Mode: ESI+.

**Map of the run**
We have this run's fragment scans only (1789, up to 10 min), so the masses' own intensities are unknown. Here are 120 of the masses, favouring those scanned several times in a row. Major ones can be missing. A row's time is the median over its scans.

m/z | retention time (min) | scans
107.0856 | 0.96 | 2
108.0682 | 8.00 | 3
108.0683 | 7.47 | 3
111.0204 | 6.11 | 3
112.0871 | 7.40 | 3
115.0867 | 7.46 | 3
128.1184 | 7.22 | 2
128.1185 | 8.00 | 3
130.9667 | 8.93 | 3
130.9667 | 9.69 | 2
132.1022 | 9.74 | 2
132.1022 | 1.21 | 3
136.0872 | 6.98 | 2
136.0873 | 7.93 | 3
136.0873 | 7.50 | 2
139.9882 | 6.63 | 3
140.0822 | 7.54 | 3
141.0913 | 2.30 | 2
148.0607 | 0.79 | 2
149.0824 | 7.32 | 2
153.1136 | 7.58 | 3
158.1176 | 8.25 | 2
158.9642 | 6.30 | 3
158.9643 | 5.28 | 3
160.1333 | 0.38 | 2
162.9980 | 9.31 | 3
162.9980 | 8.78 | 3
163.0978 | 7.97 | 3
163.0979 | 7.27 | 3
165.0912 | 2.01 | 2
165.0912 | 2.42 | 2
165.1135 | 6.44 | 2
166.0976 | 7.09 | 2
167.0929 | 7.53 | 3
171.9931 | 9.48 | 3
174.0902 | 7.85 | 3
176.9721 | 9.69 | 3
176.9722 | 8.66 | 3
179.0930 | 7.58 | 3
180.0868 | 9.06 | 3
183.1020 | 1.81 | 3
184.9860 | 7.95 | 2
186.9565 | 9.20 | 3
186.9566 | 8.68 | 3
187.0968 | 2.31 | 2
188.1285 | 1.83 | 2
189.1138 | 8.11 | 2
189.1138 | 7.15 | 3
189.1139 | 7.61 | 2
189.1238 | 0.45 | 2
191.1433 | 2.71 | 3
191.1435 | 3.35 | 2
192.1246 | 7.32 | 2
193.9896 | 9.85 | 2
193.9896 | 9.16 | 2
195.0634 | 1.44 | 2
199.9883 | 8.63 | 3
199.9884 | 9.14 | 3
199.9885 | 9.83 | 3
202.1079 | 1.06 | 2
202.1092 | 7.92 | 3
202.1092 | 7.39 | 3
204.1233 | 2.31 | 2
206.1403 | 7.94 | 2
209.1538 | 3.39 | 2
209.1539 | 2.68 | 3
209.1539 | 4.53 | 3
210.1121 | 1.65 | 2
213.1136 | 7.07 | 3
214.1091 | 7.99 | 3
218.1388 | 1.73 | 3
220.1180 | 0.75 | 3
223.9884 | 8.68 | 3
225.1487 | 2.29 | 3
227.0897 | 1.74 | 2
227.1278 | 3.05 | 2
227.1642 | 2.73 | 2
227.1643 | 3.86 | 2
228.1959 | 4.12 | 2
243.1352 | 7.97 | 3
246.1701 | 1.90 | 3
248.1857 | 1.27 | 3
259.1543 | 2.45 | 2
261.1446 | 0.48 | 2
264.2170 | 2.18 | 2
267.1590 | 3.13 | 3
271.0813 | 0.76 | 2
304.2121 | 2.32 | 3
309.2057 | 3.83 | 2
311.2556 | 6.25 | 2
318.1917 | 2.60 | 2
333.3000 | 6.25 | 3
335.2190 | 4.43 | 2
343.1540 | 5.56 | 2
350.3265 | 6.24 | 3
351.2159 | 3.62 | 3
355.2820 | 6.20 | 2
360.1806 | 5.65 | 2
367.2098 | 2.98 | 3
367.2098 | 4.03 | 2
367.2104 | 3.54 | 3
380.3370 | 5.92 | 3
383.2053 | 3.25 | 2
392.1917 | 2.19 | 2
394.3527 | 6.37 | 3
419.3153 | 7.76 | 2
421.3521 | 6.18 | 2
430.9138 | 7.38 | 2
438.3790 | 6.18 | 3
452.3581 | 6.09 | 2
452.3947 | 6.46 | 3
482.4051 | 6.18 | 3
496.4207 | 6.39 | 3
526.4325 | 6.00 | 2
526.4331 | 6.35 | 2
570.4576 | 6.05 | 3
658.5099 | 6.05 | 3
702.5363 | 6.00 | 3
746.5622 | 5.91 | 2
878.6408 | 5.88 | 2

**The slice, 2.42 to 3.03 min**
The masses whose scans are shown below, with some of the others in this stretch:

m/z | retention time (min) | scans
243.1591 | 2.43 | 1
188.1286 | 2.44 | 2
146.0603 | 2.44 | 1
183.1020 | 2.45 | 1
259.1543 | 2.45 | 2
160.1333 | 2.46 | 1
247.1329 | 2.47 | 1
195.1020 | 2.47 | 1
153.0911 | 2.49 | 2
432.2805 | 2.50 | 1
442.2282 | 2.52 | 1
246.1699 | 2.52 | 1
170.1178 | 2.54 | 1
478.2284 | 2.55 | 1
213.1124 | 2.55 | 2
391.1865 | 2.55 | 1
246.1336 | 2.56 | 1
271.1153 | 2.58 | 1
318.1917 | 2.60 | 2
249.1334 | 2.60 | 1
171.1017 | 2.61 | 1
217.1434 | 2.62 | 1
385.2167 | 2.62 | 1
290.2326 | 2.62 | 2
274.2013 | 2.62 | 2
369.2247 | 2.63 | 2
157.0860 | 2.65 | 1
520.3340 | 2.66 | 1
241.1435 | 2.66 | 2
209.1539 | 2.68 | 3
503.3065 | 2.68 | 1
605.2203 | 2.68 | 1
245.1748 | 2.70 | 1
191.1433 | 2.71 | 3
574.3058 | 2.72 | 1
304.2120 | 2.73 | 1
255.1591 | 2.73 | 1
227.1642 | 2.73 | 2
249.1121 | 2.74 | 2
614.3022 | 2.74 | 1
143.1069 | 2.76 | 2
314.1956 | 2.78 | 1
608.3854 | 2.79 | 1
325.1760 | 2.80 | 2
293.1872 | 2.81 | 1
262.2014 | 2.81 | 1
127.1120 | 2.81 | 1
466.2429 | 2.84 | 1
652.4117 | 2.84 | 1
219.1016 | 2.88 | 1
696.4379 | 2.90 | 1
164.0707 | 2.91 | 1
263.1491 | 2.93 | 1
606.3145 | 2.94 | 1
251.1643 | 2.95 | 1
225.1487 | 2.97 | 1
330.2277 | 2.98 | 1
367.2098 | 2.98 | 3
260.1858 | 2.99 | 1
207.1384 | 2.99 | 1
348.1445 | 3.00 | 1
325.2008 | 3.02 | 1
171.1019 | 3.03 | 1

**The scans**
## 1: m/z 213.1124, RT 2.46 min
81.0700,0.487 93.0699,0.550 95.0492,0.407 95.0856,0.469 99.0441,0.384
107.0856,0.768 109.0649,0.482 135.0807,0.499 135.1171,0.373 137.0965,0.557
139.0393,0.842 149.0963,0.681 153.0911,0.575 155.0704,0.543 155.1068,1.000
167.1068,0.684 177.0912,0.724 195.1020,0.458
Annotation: Composition C11H17O4+; not identified further.
Peaks: m/z 81.0700 C6H9+ (C5H8O4 lost) | m/z 93.0699 C7H9+ (C4H8O4 lost) | m/z 95.0492 C6H7O+ (C5H10O3 lost) | m/z 95.0856 C7H11+ (C4H6O4 lost) | m/z 99.0441 C5H7O2+ (C6H10O2 lost) | m/z 107.0856 C8H11+ (C3H6O4 lost) | m/z 109.0649 C7H9O+ (C4H8O3 lost) | m/z 135.0807 C9H11O+ (C2H6O3 lost) | m/z 135.1171 C10H15+ (CH2O4 lost) | m/z 137.0965 C9H13O+ (C2H4O3 lost) | m/z 139.0393 C7H7O3+ (C4H10O lost) | m/z 149.0963 C10H13O+ (CH2O2 + H2O lost) | m/z 153.0911 C9H13O2+ (C2H4O2 lost) | m/z 155.0704 C8H11O3+ (C3H6O lost) | m/z 155.1068 C9H15O2+ (C2H2O2 lost) | m/z 167.1068 C10H15O2+ (CH2O2 lost) | m/z 177.0912 C11H13O2+ (2 H2O lost) | m/z 195.1020 C11H15O3+ (H2O lost)

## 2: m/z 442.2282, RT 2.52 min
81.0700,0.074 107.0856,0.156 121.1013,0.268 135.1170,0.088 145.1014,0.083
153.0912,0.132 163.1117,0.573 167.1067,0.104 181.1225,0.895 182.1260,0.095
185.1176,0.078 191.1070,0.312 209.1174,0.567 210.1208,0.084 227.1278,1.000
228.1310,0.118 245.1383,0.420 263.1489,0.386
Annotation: Likely formula C18H32O11 ([M+NH4]+, ion C18H36NO11+).
Peaks: m/z 81.0700 C6H9+ | m/z 107.0856 C8H11+ | m/z 121.1013 C9H13+ | m/z 135.1170 C10H15+ | m/z 145.1014 C11H13+ | m/z 153.0912 C9H13O2+ | m/z 163.1117 C11H15O+ | m/z 167.1067 C10H15O2+ | m/z 181.1225 C11H17O2+ | m/z 185.1176 C10H17O3+ | m/z 191.1070 C12H15O2+ | m/z 209.1174 C12H17O3+ | m/z 227.1278 C12H19O4+ | m/z 245.1383 C12H21O5+ (C6H15NO6 lost) | m/z 263.1489 C12H23O6+ (C6H13NO5 lost)

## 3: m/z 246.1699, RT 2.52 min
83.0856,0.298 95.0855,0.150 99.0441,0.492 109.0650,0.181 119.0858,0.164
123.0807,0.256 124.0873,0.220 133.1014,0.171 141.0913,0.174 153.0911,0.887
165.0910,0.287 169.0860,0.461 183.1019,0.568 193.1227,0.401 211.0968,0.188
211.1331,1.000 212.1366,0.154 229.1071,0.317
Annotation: Likely formula C12H20O4 ([M+NH4]+, ion C12H24NO4+).
Peaks: m/z 83.0856 C6H11+ (C6H13NO4 lost) | m/z 95.0855 C7H11+ (C5H13NO4 lost) | m/z 99.0441 C5H7O2+ (C7H17NO2 lost) | m/z 109.0650 C7H9O+ | m/z 119.0858 C9H11+ | m/z 123.0807 C8H11O+ | m/z 133.1014 C10H13+ | m/z 141.0913 C8H13O2+ (C4H11NO2 lost) | m/z 153.0911 C9H13O2+ | m/z 165.0910 C10H13O2+ | m/z 169.0860 C9H13O3+ | m/z 183.1019 C10H15O3+ | m/z 193.1227 C12H17O2+ (2 H2O + NH3 lost) | m/z 211.1331 C12H19O3+ (H2O + NH3 lost)
Candidates for C12H20O4 [M+NH4]+, with the chance of each: CC(=O)CCC(=O)CCCCCCC(=O)O (in silico) 0.06 | 3-(5,6-dihydroxyheptyl)-4-methyl-2H-furan-5-one, CC1=C(CCCCC(O)C(C)O)COC1=O 0.04 | something else 0.90

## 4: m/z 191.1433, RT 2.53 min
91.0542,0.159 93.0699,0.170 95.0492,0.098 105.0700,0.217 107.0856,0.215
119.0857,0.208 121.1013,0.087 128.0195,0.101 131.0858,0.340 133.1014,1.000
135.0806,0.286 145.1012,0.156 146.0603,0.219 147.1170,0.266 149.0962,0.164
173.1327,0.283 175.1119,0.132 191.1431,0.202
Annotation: Composition C13H19O+; not identified further.
Peaks: m/z 91.0542 C7H7+ (C6H12O lost) | m/z 93.0699 C7H9+ (C6H10O lost) | m/z 95.0492 C6H7O+ (C7H12 lost) | m/z 105.0700 C8H9+ (C5H10O lost) | m/z 107.0856 C8H11+ (C5H8O lost) | m/z 119.0857 C9H11+ (C4H8O lost) | m/z 121.1013 C9H13+ (C4H6O lost) | m/z 131.0858 C10H11+ (C3H8O lost) | m/z 133.1014 C10H13+ (C3H6O lost) | m/z 135.0806 C9H11O+ (C4H8 lost) | m/z 145.1012 C11H13+ (C2H6O lost) | m/z 147.1170 C11H15+ (C2H4O lost) | m/z 149.0962 C10H13O+ (C3H6 lost) | m/z 173.1327 C13H17+ (H2O lost) | m/z 175.1119 C12H15O+ (CH4 lost) | m/z 191.1431 C13H19O+ precursor

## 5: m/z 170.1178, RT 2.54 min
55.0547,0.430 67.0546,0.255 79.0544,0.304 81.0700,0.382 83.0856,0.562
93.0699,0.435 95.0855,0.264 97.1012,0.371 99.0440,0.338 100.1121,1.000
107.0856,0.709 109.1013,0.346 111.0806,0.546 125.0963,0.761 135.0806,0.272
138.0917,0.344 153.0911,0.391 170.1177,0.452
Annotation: Composition C9H16NO2+; not identified further.
Peaks: m/z 55.0547 C4H7+ (C5H9NO2 lost) | m/z 67.0546 C5H7+ (C4H9NO2 lost) | m/z 79.0544 C6H7+ (C3H9NO2 lost) | m/z 81.0700 C6H9+ (C3H7NO2 lost) | m/z 83.0856 C6H11+ (C3H5NO2 lost) | m/z 93.0699 C7H9+ (C2H7NO2 lost) | m/z 95.0855 C7H11+ (C2H5NO2 lost) | m/z 97.1012 C7H13+ (C2H3NO2 lost) | m/z 99.0440 C5H7O2+ (C4H9N lost) | m/z 100.1121 C6H14N+ (C3H2O2 lost) | m/z 107.0856 C8H11+ (CH5NO2 lost) | m/z 109.1013 C8H13+ (CH3NO2 lost) | m/z 111.0806 C7H11O+ (C2H5NO lost) | m/z 125.0963 C8H13O+ (CH3NO lost) | m/z 135.0806 C9H11O+ (H2O + NH3 lost) | m/z 138.0917 C8H12NO+ (CH4O lost) | m/z 153.0911 C9H13O2+ (NH3 lost) | m/z 170.1177 C9H16NO2+ precursor

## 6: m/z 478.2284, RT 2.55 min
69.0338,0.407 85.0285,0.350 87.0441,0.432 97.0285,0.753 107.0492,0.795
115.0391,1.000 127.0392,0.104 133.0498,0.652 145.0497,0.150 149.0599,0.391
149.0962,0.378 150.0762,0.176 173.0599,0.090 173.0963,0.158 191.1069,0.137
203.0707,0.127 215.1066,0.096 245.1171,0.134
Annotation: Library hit: c1(CCC(C)OC2OC(COC3OCC(O)(CO)C3O)C(O)C(O)C2O)ccc(O)cc1; C21H32O11; [M+NH4]+. Stereochemistry is not determined. Compound class: Fatty Acyls.
Peaks: m/z 69.0338 C4H5O+ | m/z 85.0285 C4H5O2+ | m/z 87.0441 C4H7O2+ | m/z 97.0285 C5H5O2+ | m/z 107.0492 C7H7O+ | m/z 115.0391 C5H7O3+ | m/z 127.0392 C6H7O3+ | m/z 133.0498 C5H9O4+ | m/z 145.0497 C6H9O4+ | m/z 149.0599 C9H9O2+ | m/z 149.0962 C10H13O+ | m/z 150.0762 C5H12NO4+ | m/z 173.0599 C11H9O2+ | m/z 173.0963 C12H13O+ | m/z 191.1069 C12H15O2+ | m/z 203.0707 C12H11O3+ | m/z 215.1066 C14H15O2+ | m/z 245.1171 C15H17O3+

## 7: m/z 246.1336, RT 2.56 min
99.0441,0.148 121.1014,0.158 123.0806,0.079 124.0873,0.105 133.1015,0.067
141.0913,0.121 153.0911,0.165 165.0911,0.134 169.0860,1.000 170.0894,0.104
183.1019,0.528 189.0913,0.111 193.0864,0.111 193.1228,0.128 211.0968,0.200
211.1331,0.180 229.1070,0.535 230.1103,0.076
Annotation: Composition C11H20NO5+; not identified further.
Peaks: m/z 99.0441 C5H7O2+ (C6H13NO3 lost) | m/z 121.1014 C9H13+ (C2H7NO5 lost) | m/z 123.0806 C8H11O+ (C3H9NO4 lost) | m/z 133.1015 C10H13+ | m/z 141.0913 C8H13O2+ (C3H7NO3 lost) | m/z 153.0911 C9H13O2+ (C2H7NO3 lost) | m/z 165.0911 C10H13O2+ | m/z 169.0860 C9H13O3+ (C2H7NO2 lost) | m/z 183.1019 C10H15O3+ (CH5NO2 lost) | m/z 193.0864 C11H13O3+ (2 H2O + NH3 lost) | m/z 211.0968 C11H15O4+ (H2O + NH3 lost) | m/z 229.1070 C11H17O5+ (NH3 lost)

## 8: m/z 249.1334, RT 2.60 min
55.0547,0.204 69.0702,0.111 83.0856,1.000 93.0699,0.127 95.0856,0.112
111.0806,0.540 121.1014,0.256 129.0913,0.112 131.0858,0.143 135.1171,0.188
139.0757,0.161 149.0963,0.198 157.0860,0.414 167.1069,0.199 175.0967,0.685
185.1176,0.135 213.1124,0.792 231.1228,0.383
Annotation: A weak lead: MG 8:1;O2, C11H20O6, [M+H]+.
Peaks: m/z 55.0547 C4H7+ (C7H14O6 lost) | m/z 69.0702 C5H9+ (C6H12O6 lost) | m/z 83.0856 C6H11+ (C5H10O6 lost) | m/z 93.0699 C7H9+ | m/z 95.0856 C7H11+ (C4H10O6 lost) | m/z 111.0806 C7H11O+ (C4H10O5 lost) | m/z 121.1014 C9H13+ | m/z 129.0913 C7H13O2+ (C4H8O4 lost) | m/z 131.0858 C10H11+ | m/z 135.1171 C10H15+ | m/z 139.0757 C8H11O2+ | m/z 149.0963 C10H13O+ | m/z 157.0860 C8H13O3+ (C3H8O3 lost) | m/z 167.1069 C10H15O2+ | m/z 175.0967 C8H15O4+ (C3H6O2 lost) | m/z 185.1176 C10H17O3+ (CH2O2 + H2O lost) | m/z 213.1124 C11H17O4+ (2 H2O lost) | m/z 231.1228 C11H19O5+ (H2O lost)

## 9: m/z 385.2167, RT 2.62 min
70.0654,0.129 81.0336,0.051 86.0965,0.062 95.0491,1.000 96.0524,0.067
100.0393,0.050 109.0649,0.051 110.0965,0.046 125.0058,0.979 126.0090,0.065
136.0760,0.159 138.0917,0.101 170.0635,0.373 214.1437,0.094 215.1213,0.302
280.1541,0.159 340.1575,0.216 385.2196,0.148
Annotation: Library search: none. Formula candidates: C19H33N2O4S+, score 0.55. If right, neutral C19H32N2O4S, [M+H]+. Assuming C19H33N2O4S+: assigned product ions: 340.1575 C17H26NO4S+, 280.1541 C15H22NO4+, 215.1213 C10H19N2OS+, 214.1437 C11H20NO3+, 170.0635 C8H12NOS+, 138.0917 C8H12NO+, 136.0760 C8H10NO+, 125.0058 C6H5OS+, 110.0965 C7H12N+, 109.0649 C7H9O+, 100.0393 C4H6NO2+, 95.0491 C6H7O+, 86.0965 C5H12N+, 81.0336 C5H5O+, 70.0654 C4H8N+.

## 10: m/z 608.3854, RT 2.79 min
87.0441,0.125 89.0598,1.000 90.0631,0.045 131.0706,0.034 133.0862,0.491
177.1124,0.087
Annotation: Level 3: C26H54O14 | [M+NH4]+ | HO-PEG13-OH or isomer | OCCOCCOCCOCCOCCOCCOCCOCCOCCOCCOCCOCCOCCO.
Peaks: m/z 87.0441 C4H7O2+ | m/z 89.0598 C4H9O2+ | m/z 133.0862 C6H13O3+ | m/z 177.1124 C8H17O4+

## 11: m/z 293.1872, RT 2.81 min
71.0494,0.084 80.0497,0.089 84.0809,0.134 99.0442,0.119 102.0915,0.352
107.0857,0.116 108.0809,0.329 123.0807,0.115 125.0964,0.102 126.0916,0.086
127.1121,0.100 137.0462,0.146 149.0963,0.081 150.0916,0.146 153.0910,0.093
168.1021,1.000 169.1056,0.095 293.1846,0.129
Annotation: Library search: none. Formula candidates: C16H25N2O3+, score 0.60. If right, neutral C16H24N2O3, [M+H]+. Assuming C16H25N2O3+: fragments: 168.1021 C9H14NO2+, 153.0910 C9H13O2+, 150.0916 C9H12NO+, 149.0963 C10H13O+, 127.1121 C8H15O+, 126.0916 C7H12NO+, 125.0964 C8H13O+, 123.0807 C8H11O+, 108.0809 C7H10N+, 107.0857 C8H11+, 102.0915 C5H12NO+, 99.0442 C5H7O2+, 84.0809 C5H10N+, 80.0497 C5H6N+, 71.0494 C4H7O+.

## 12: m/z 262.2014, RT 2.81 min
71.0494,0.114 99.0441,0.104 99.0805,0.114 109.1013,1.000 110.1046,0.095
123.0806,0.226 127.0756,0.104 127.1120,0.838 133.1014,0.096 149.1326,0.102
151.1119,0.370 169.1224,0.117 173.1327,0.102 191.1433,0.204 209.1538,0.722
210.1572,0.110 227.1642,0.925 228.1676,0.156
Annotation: Likely formula C13H24O4 ([M+NH4]+, ion C13H28NO4+).
Peaks: m/z 71.0494 C4H7O+ (C9H21NO3 lost) | m/z 99.0441 C5H7O2+ | m/z 99.0805 C6H11O+ (C7H17NO3 lost) | m/z 109.1013 C8H13+ | m/z 123.0806 C8H11O+ | m/z 127.0756 C7H11O2+ | m/z 127.1120 C8H15O+ (C5H13NO3 lost) | m/z 133.1014 C10H13+ | m/z 149.1326 C11H17+ | m/z 151.1119 C10H15O+ | m/z 169.1224 C10H17O2+ | m/z 173.1327 C13H17+ | m/z 191.1433 C13H19O+ | m/z 209.1538 C13H21O2+ (2 H2O + NH3 lost) | m/z 227.1642 C13H23O3+ (H2O + NH3 lost)
Candidates for C13H24O4 [M+NH4]+, with the chance of each: CC(=O)CCC(O)C1(C)CCC(C(C)(C)O)O1 0.11 | something else 0.89

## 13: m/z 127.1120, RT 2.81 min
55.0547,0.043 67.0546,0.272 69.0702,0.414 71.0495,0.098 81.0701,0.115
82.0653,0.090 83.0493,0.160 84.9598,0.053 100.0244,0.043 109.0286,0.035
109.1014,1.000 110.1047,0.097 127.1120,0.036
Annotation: Composition C8H15O+; not identified further.
Peaks: m/z 55.0547 C4H7+ (C4H8O lost) | m/z 67.0546 C5H7+ (C3H8O lost) | m/z 69.0702 C5H9+ (C3H6O lost) | m/z 71.0495 C4H7O+ (C4H8 lost) | m/z 81.0701 C6H9+ (C2H6O lost) | m/z 83.0493 C5H7O+ (C3H8 lost) | m/z 109.1014 C8H13+ (H2O lost) | m/z 127.1120 C8H15O+ precursor

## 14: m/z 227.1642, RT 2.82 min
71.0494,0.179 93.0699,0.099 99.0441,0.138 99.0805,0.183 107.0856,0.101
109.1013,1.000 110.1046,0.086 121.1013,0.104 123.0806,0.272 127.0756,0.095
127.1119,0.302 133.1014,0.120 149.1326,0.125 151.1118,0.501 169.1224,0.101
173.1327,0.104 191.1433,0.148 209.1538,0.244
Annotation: Appears at about the same time as scan 12, and together they fit one molecule, C13H24O4, as [M+NH4]+ there and [M+H-H2O]+ here. That would make the ion C13H23O3+.
Peaks: m/z 71.0494 C4H7O+ (C9H16O2 lost) | m/z 93.0699 C7H9+ (C6H14O3 lost) | m/z 99.0441 C5H7O2+ (C8H16O lost) | m/z 107.0856 C8H11+ (C5H12O3 lost) | m/z 109.1013 C8H13+ (C5H10O3 lost) | m/z 121.1013 C9H13+ (C4H10O3 lost) | m/z 123.0806 C8H11O+ (C5H12O2 lost) | m/z 127.0756 C7H11O2+ (C6H12O lost) | m/z 127.1119 C8H15O+ (C5H8O2 lost) | m/z 133.1014 C10H13+ | m/z 149.1326 C11H17+ (C2H6O3 lost) | m/z 151.1118 C10H15O+ (C3H8O2 lost) | m/z 169.1224 C10H17O2+ (C3H6O lost) | m/z 173.1327 C13H17+ (3 H2O lost) | m/z 191.1433 C13H19O+ (2 H2O lost) | m/z 209.1538 C13H21O2+ (H2O lost)

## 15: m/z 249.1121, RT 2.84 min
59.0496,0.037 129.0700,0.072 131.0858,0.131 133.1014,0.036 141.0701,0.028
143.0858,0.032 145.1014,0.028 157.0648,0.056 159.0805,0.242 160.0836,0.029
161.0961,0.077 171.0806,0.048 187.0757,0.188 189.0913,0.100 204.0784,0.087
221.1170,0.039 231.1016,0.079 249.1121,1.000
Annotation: Composition C14H17O4+; not identified further.
Peaks: m/z 59.0496 C3H7O+ (C11H10O3 lost) | m/z 129.0700 C10H9+ (C4H8O4 lost) | m/z 131.0858 C10H11+ (C4H6O4 lost) | m/z 133.1014 C10H13+ (C4H4O4 lost) | m/z 141.0701 C11H9+ (C3H8O4 lost) | m/z 143.0858 C11H11+ (C3H6O4 lost) | m/z 145.1014 C11H13+ (C3H4O4 lost) | m/z 157.0648 C11H9O+ (C3H8O3 lost) | m/z 159.0805 C11H11O+ (C3H6O3 lost) | m/z 161.0961 C11H13O+ (C3H4O3 lost) | m/z 171.0806 C12H11O+ (C2H6O3 lost) | m/z 187.0757 C12H11O2+ (C2H6O2 lost) | m/z 189.0913 C12H13O2+ (C2H4O2 lost) | m/z 204.0784 C12H12O3+• | m/z 221.1170 C13H17O3+ (CO lost) | m/z 231.1016 C14H15O3+ (H2O lost) | m/z 249.1121 C14H17O4+ precursor

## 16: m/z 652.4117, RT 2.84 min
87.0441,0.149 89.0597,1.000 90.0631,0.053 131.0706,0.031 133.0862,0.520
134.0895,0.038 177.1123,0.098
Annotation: Tentative: HO-PEG14-OH (C28H58O15, [M+NH4]+), O(CCOCCOCCOCCOCCO)CCOCCOCCOCCOCCOCCOCCOCCOCCO, or a close isomer.
Peaks: m/z 87.0441 C4H7O2+ | m/z 89.0597 C4H9O2+ | m/z 131.0706 C6H11O3+ | m/z 133.0862 C6H13O3+ | m/z 177.1123 C8H17O4+

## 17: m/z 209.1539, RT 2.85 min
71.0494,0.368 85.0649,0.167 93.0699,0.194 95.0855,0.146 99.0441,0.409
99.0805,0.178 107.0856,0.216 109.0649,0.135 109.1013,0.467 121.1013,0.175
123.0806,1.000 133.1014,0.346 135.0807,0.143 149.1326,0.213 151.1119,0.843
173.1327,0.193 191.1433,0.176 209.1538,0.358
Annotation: Composition C13H21O2+; not identified further.
Peaks: m/z 71.0494 C4H7O+ (C9H14O lost) | m/z 85.0649 C5H9O+ (C8H12O lost) | m/z 93.0699 C7H9+ (C6H12O2 lost) | m/z 95.0855 C7H11+ (C6H10O2 lost) | m/z 99.0441 C5H7O2+ (C8H14 lost) | m/z 99.0805 C6H11O+ (C7H10O lost) | m/z 107.0856 C8H11+ (C5H10O2 lost) | m/z 109.0649 C7H9O+ (C6H12O lost) | m/z 109.1013 C8H13+ (C5H8O2 lost) | m/z 121.1013 C9H13+ (C4H8O2 lost) | m/z 123.0806 C8H11O+ (C5H10O lost) | m/z 133.1014 C10H13+ (C3H8O2 lost) | m/z 135.0807 C9H11O+ (C4H10O lost) | m/z 149.1326 C11H17+ (C2H4O2 lost) | m/z 151.1119 C10H15O+ (C3H6O lost) | m/z 173.1327 C13H17+ (2 H2O lost) | m/z 191.1433 C13H19O+ (H2O lost) | m/z 209.1538 C13H21O2+ precursor

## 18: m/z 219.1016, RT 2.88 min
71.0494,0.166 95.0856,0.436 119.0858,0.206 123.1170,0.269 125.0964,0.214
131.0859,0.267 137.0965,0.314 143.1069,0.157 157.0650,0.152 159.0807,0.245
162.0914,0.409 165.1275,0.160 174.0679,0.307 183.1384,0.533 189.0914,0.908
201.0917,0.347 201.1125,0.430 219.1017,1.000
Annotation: Composition C13H15O3+; not identified further.
Peaks: m/z 71.0494 C4H7O+ (C9H8O2 lost) | m/z 95.0856 C7H11+ (C6H4O3 lost) | m/z 119.0858 C9H11+ (C4H4O3 lost) | m/z 131.0859 C10H11+ (C3H4O3 lost) | m/z 137.0965 C9H13O+ (C4H2O2 lost) | m/z 157.0650 C11H9O+ (C2H6O2 lost) | m/z 159.0807 C11H11O+ (C2H4O2 lost) | m/z 174.0679 C11H10O2+• | m/z 189.0914 C12H13O2+ (CH2O lost) | m/z 201.0917 C13H13O2+ (H2O lost) | m/z 219.1017 C13H15O3+ precursor

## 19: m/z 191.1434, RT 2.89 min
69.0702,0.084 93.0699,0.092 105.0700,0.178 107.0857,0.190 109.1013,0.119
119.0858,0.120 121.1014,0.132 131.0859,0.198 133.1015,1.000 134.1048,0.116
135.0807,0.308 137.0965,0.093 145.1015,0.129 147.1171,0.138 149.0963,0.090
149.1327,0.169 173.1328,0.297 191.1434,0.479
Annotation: Composition C13H19O+; not identified further.
Peaks: m/z 69.0702 C5H9+ (C8H10O lost) | m/z 93.0699 C7H9+ (C6H10O lost) | m/z 105.0700 C8H9+ (C5H10O lost) | m/z 107.0857 C8H11+ (C5H8O lost) | m/z 109.1013 C8H13+ (C5H6O lost) | m/z 119.0858 C9H11+ (C4H8O lost) | m/z 121.1014 C9H13+ (C4H6O lost) | m/z 131.0859 C10H11+ (C3H8O lost) | m/z 133.1015 C10H13+ (C3H6O lost) | m/z 135.0807 C9H11O+ (C4H8 lost) | m/z 137.0965 C9H13O+ (C4H6 lost) | m/z 145.1015 C11H13+ (C2H6O lost) | m/z 147.1171 C11H15+ (C2H4O lost) | m/z 149.0963 C10H13O+ (C3H6 lost) | m/z 149.1327 C11H17+ (C2H2O lost) | m/z 173.1328 C13H17+ (H2O lost) | m/z 191.1434 C13H19O+ precursor

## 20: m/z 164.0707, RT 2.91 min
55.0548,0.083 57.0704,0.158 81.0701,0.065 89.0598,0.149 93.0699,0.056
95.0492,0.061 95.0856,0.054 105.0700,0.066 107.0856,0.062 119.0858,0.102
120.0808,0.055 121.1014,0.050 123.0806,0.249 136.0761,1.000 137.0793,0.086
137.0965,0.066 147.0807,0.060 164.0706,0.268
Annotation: Composition C9H10NO2+; not identified further.
Peaks: m/z 55.0548 C4H7+ (C5H3NO2 lost) | m/z 81.0701 C6H9+ (C3HNO2 lost) | m/z 93.0699 C7H9+ (C2HNO2 lost) | m/z 95.0492 C6H7O+ (C3H3NO lost) | m/z 105.0700 C8H9+ (CHNO2 lost) | m/z 120.0808 C8H10N+ (CO2 lost) | m/z 136.0761 C8H10NO+ (CO lost) | m/z 164.0706 C9H10NO2+ precursor
Candidates for C9H11NO3 [M+H-H2O]+, with the chance of each: Tyrosine, NC(Cc1ccc(O)cc1)C(=O)O 0.15 | something else 0.85

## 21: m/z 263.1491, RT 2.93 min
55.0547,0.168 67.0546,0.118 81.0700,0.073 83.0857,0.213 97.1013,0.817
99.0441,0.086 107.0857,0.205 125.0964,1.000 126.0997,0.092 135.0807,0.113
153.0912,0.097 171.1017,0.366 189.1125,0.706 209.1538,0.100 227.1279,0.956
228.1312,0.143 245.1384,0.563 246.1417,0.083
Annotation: Level 3: C12H22O6 | [M+H]+ | MG 9:1;O2 or isomer. The places of the oxygens and of any double bond are not determined. (monoacylglycerol).
Peaks: m/z 55.0547 C4H7+ | m/z 67.0546 C5H7+ (C7H16O6 lost) | m/z 81.0700 C6H9+ (C6H14O6 lost) | m/z 83.0857 C6H11+ (C6H12O6 lost) | m/z 97.1013 C7H13+ (C5H10O6 lost) | m/z 107.0857 C8H11+ | m/z 125.0964 C8H13O+ (C4H10O5 lost) | m/z 135.0807 C9H11O+ | m/z 153.0912 C9H13O2+ | m/z 171.1017 C9H15O3+ (C3H8O3 lost) | m/z 189.1125 C9H17O4+ (C3H6O2 lost) | m/z 227.1279 C12H19O4+ (2 H2O lost) | m/z 245.1384 C12H21O5+ (H2O lost)

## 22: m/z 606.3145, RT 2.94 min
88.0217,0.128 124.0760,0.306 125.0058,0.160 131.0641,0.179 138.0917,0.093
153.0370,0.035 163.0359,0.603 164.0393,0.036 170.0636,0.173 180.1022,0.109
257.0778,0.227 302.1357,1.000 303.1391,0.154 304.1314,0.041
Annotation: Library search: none. No formula scored well. Low-mass fragments fit 138.0917 C8H12NO+, 124.0760 C7H10NO+.

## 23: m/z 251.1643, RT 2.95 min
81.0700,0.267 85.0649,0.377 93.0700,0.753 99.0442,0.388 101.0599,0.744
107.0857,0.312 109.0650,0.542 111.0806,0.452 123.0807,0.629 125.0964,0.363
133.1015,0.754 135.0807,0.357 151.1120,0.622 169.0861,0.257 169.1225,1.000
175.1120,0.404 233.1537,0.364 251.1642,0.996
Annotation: Composition C15H23O3+; not identified further.
Peaks: m/z 81.0700 C6H9+ (C9H14O3 lost) | m/z 85.0649 C5H9O+ (C10H14O2 lost) | m/z 93.0700 C7H9+ (C8H14O3 lost) | m/z 99.0442 C5H7O2+ (C10H16O lost) | m/z 101.0599 C5H9O2+ (C10H14O lost) | m/z 107.0857 C8H11+ (C7H12O3 lost) | m/z 109.0650 C7H9O+ (C8H14O2 lost) | m/z 111.0806 C7H11O+ (C8H12O2 lost) | m/z 123.0807 C8H11O+ (C7H12O2 lost) | m/z 125.0964 C8H13O+ (C7H10O2 lost) | m/z 133.1015 C10H13+ (C5H10O3 lost) | m/z 135.0807 C9H11O+ (C6H12O2 lost) | m/z 151.1120 C10H15O+ (C5H8O2 lost) | m/z 169.0861 C9H13O3+ (C6H10 lost) | m/z 169.1225 C10H17O2+ (C5H6O lost) | m/z 175.1120 C12H15O+ (C3H8O2 lost) | m/z 233.1537 C15H21O2+ (H2O lost) | m/z 251.1642 C15H23O3+ precursor

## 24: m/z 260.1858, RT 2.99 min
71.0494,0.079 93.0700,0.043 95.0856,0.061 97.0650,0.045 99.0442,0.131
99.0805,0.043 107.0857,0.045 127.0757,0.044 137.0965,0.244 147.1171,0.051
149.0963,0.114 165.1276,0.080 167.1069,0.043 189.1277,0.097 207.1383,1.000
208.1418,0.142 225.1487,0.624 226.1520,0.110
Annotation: Likely formula C13H22O4 ([M+NH4]+, ion C13H26NO4+).
Peaks: m/z 71.0494 C4H7O+ (C9H19NO3 lost) | m/z 93.0700 C7H9+ | m/z 95.0856 C7H11+ (C6H15NO4 lost) | m/z 97.0650 C6H9O+ (C7H17NO3 lost) | m/z 99.0442 C5H7O2+ (C8H19NO2 lost) | m/z 99.0805 C6H11O+ (C7H15NO3 lost) | m/z 107.0857 C8H11+ | m/z 127.0757 C7H11O2+ (C6H15NO2 lost) | m/z 137.0965 C9H13O+ | m/z 147.1171 C11H15+ | m/z 149.0963 C10H13O+ | m/z 165.1276 C11H17O+ | m/z 167.1069 C10H15O2+ | m/z 189.1277 C13H17O+ | m/z 207.1383 C13H19O2+ (2 H2O + NH3 lost) | m/z 225.1487 C13H21O3+ (H2O + NH3 lost)

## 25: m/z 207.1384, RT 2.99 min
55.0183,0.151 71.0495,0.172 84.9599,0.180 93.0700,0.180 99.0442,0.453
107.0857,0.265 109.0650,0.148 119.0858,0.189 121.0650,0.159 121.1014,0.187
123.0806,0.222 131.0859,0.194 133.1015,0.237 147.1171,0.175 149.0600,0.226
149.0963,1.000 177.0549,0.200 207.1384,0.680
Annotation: Elutes with scan 24, and the two masses fit one molecule, C13H22O4, as [M+NH4]+ there and [M+H-2H2O]+ here. That would make the ion C13H19O2+.
Peaks: m/z 55.0183 C3H3O+ (C10H16O lost) | m/z 71.0495 C4H7O+ (C9H12O lost) | m/z 93.0700 C7H9+ (C6H10O2 lost) | m/z 99.0442 C5H7O2+ (C8H12 lost) | m/z 107.0857 C8H11+ (C5H8O2 lost) | m/z 109.0650 C7H9O+ (C6H10O lost) | m/z 119.0858 C9H11+ (C4H8O2 lost) | m/z 121.0650 C8H9O+ (C5H10O lost) | m/z 121.1014 C9H13+ (C4H6O2 lost) | m/z 123.0806 C8H11O+ (C5H8O lost) | m/z 131.0859 C10H11+ (C3H8O2 lost) | m/z 133.1015 C10H13+ (C3H6O2 lost) | m/z 147.1171 C11H15+ (C2H4O2 lost) | m/z 149.0600 C9H9O2+ (C4H10 lost) | m/z 149.0963 C10H13O+ (C3H6O lost) | m/z 207.1384 C13H19O2+ precursor

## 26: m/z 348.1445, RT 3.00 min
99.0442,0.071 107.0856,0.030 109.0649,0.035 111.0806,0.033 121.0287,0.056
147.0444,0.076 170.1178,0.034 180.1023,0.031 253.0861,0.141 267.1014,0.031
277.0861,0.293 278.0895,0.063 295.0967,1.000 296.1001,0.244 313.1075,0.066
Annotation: Likely formula C18H18O6 ([M+NH4]+, ion C18H22NO6+).
Peaks: m/z 99.0442 C5H7O2+ | m/z 121.0287 C7H5O2+ | m/z 147.0444 C9H7O2+ | m/z 253.0861 C16H13O3+ | m/z 277.0861 C18H13O3+ | m/z 295.0967 C18H15O4+ (2 H2O + NH3 lost) | m/z 313.1075 C18H17O5+ (H2O + NH3 lost)
Candidates for C18H18O6 [M+NH4]+, with the chance of each: O=C(O)CCc1ccc(Oc2cc(CCC(=O)O)ccc2O)cc1 0.09 | O=C(O)CCc1ccc(O)c(-c2cc(CCC(=O)O)ccc2O)c1 0.08 | O=C(O)CC(c1cccc(O)c1)C(CC(=O)O)c1cccc(O)c1 (in silico) 0.03 | something else 0.80

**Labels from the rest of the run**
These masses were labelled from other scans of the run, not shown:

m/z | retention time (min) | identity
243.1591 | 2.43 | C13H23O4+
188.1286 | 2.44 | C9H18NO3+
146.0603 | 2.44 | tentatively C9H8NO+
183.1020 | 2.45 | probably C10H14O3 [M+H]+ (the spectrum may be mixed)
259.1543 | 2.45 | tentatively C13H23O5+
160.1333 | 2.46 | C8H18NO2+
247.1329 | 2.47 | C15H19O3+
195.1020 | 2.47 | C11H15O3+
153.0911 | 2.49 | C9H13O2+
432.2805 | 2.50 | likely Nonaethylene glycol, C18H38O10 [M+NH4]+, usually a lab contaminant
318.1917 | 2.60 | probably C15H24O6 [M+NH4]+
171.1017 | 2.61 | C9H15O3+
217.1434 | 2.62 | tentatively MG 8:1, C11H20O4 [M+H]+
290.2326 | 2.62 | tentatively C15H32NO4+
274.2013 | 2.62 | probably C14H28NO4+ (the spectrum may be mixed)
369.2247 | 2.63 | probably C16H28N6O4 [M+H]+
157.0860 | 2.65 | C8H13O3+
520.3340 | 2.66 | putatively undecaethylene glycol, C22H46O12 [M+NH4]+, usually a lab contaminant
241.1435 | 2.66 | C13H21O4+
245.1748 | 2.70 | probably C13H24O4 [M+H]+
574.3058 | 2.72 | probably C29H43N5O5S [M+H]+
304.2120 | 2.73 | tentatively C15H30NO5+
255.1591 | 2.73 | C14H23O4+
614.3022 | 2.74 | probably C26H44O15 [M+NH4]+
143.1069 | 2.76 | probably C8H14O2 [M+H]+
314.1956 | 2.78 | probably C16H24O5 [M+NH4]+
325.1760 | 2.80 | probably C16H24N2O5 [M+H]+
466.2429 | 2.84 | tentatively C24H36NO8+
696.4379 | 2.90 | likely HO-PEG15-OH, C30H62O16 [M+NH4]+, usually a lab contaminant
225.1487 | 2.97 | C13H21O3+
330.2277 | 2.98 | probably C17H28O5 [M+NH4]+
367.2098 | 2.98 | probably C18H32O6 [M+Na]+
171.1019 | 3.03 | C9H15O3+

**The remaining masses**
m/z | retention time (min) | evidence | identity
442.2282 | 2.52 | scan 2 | probably C18H32O11 [M+NH4]+
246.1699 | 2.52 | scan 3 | probably C12H20O4 [M+NH4]+
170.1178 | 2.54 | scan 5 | C9H16NO2+
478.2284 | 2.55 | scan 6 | putatively CC(CCc1ccc(O)cc1)OC1OC(COC2OCC(O)(CO)C2O)C(O)C(O)C1O or an isomer, C21H32O11 [M+NH4]+
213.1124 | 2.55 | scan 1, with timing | probably [M+H-2H2O]+ of the molecule that gives 249.1334 (tentatively MG 8:1;O2)
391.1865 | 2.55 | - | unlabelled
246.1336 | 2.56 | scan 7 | C11H20NO5+
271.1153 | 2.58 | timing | probably [M+Na]+ of the molecule that gives 249.1334 (tentatively MG 8:1;O2)
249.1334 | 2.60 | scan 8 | tentatively MG 8:1;O2, C11H20O6 [M+H]+
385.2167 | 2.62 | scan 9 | unlabelled
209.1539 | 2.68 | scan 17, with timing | probably [M+H-2H2O]+ of the molecule that gives 245.1748 (C13H24O4)
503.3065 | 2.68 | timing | probably [M+H]+ of the molecule that gives 520.3340 (putatively undecaethylene glycol), usually a lab contaminant
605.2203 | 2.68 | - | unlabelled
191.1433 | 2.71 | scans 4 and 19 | C13H19O+
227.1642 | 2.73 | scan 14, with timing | probably [M+H-H2O]+ of the molecule that gives 262.2014 (C13H24O4)
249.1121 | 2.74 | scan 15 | C14H17O4+
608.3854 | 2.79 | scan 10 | tentatively HO-PEG13-OH or an isomer, C26H54O14 [M+NH4]+, usually a lab contaminant
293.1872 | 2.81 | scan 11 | unlabelled
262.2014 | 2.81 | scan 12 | probably C13H24O4 [M+NH4]+
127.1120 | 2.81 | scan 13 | C8H15O+
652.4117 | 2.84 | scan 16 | tentatively HO-PEG14-OH or an isomer, C28H58O15 [M+NH4]+, usually a lab contaminant
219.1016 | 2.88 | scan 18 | C13H15O3+
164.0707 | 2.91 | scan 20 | C9H10NO2+
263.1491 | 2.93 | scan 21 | tentatively MG 9:1;O2 or an isomer, C12H22O6 [M+H]+
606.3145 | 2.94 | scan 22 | unlabelled
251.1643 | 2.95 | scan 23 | C15H23O3+
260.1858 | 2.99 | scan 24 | probably C13H22O4 [M+NH4]+
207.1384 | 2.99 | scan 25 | C13H19O2+
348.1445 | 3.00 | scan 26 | probably C18H18O6 [M+NH4]+
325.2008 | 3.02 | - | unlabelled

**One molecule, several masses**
- At 2.60 min, 3 masses probably come from one molecule, tentatively MG 8:1;O2 (C11H20O6): 249.1334 [M+H]+, 271.1153 [M+Na]+ and 213.1124 [M+H-2H2O]+.
- At 2.66 min, 2 masses probably come from one molecule, putatively undecaethylene glycol (C22H46O12), usually a lab contaminant: 520.3340 [M+NH4]+ and 503.3065 [M+H]+.
- At 2.70 min, 2 masses probably come from one molecule, C13H24O4: 245.1748 [M+H]+ and 209.1539 [M+H-2H2O]+.
- At 2.81 min, 2 masses probably come from one molecule, C13H24O4: 262.2014 [M+NH4]+ and 227.1642 [M+H-H2O]+.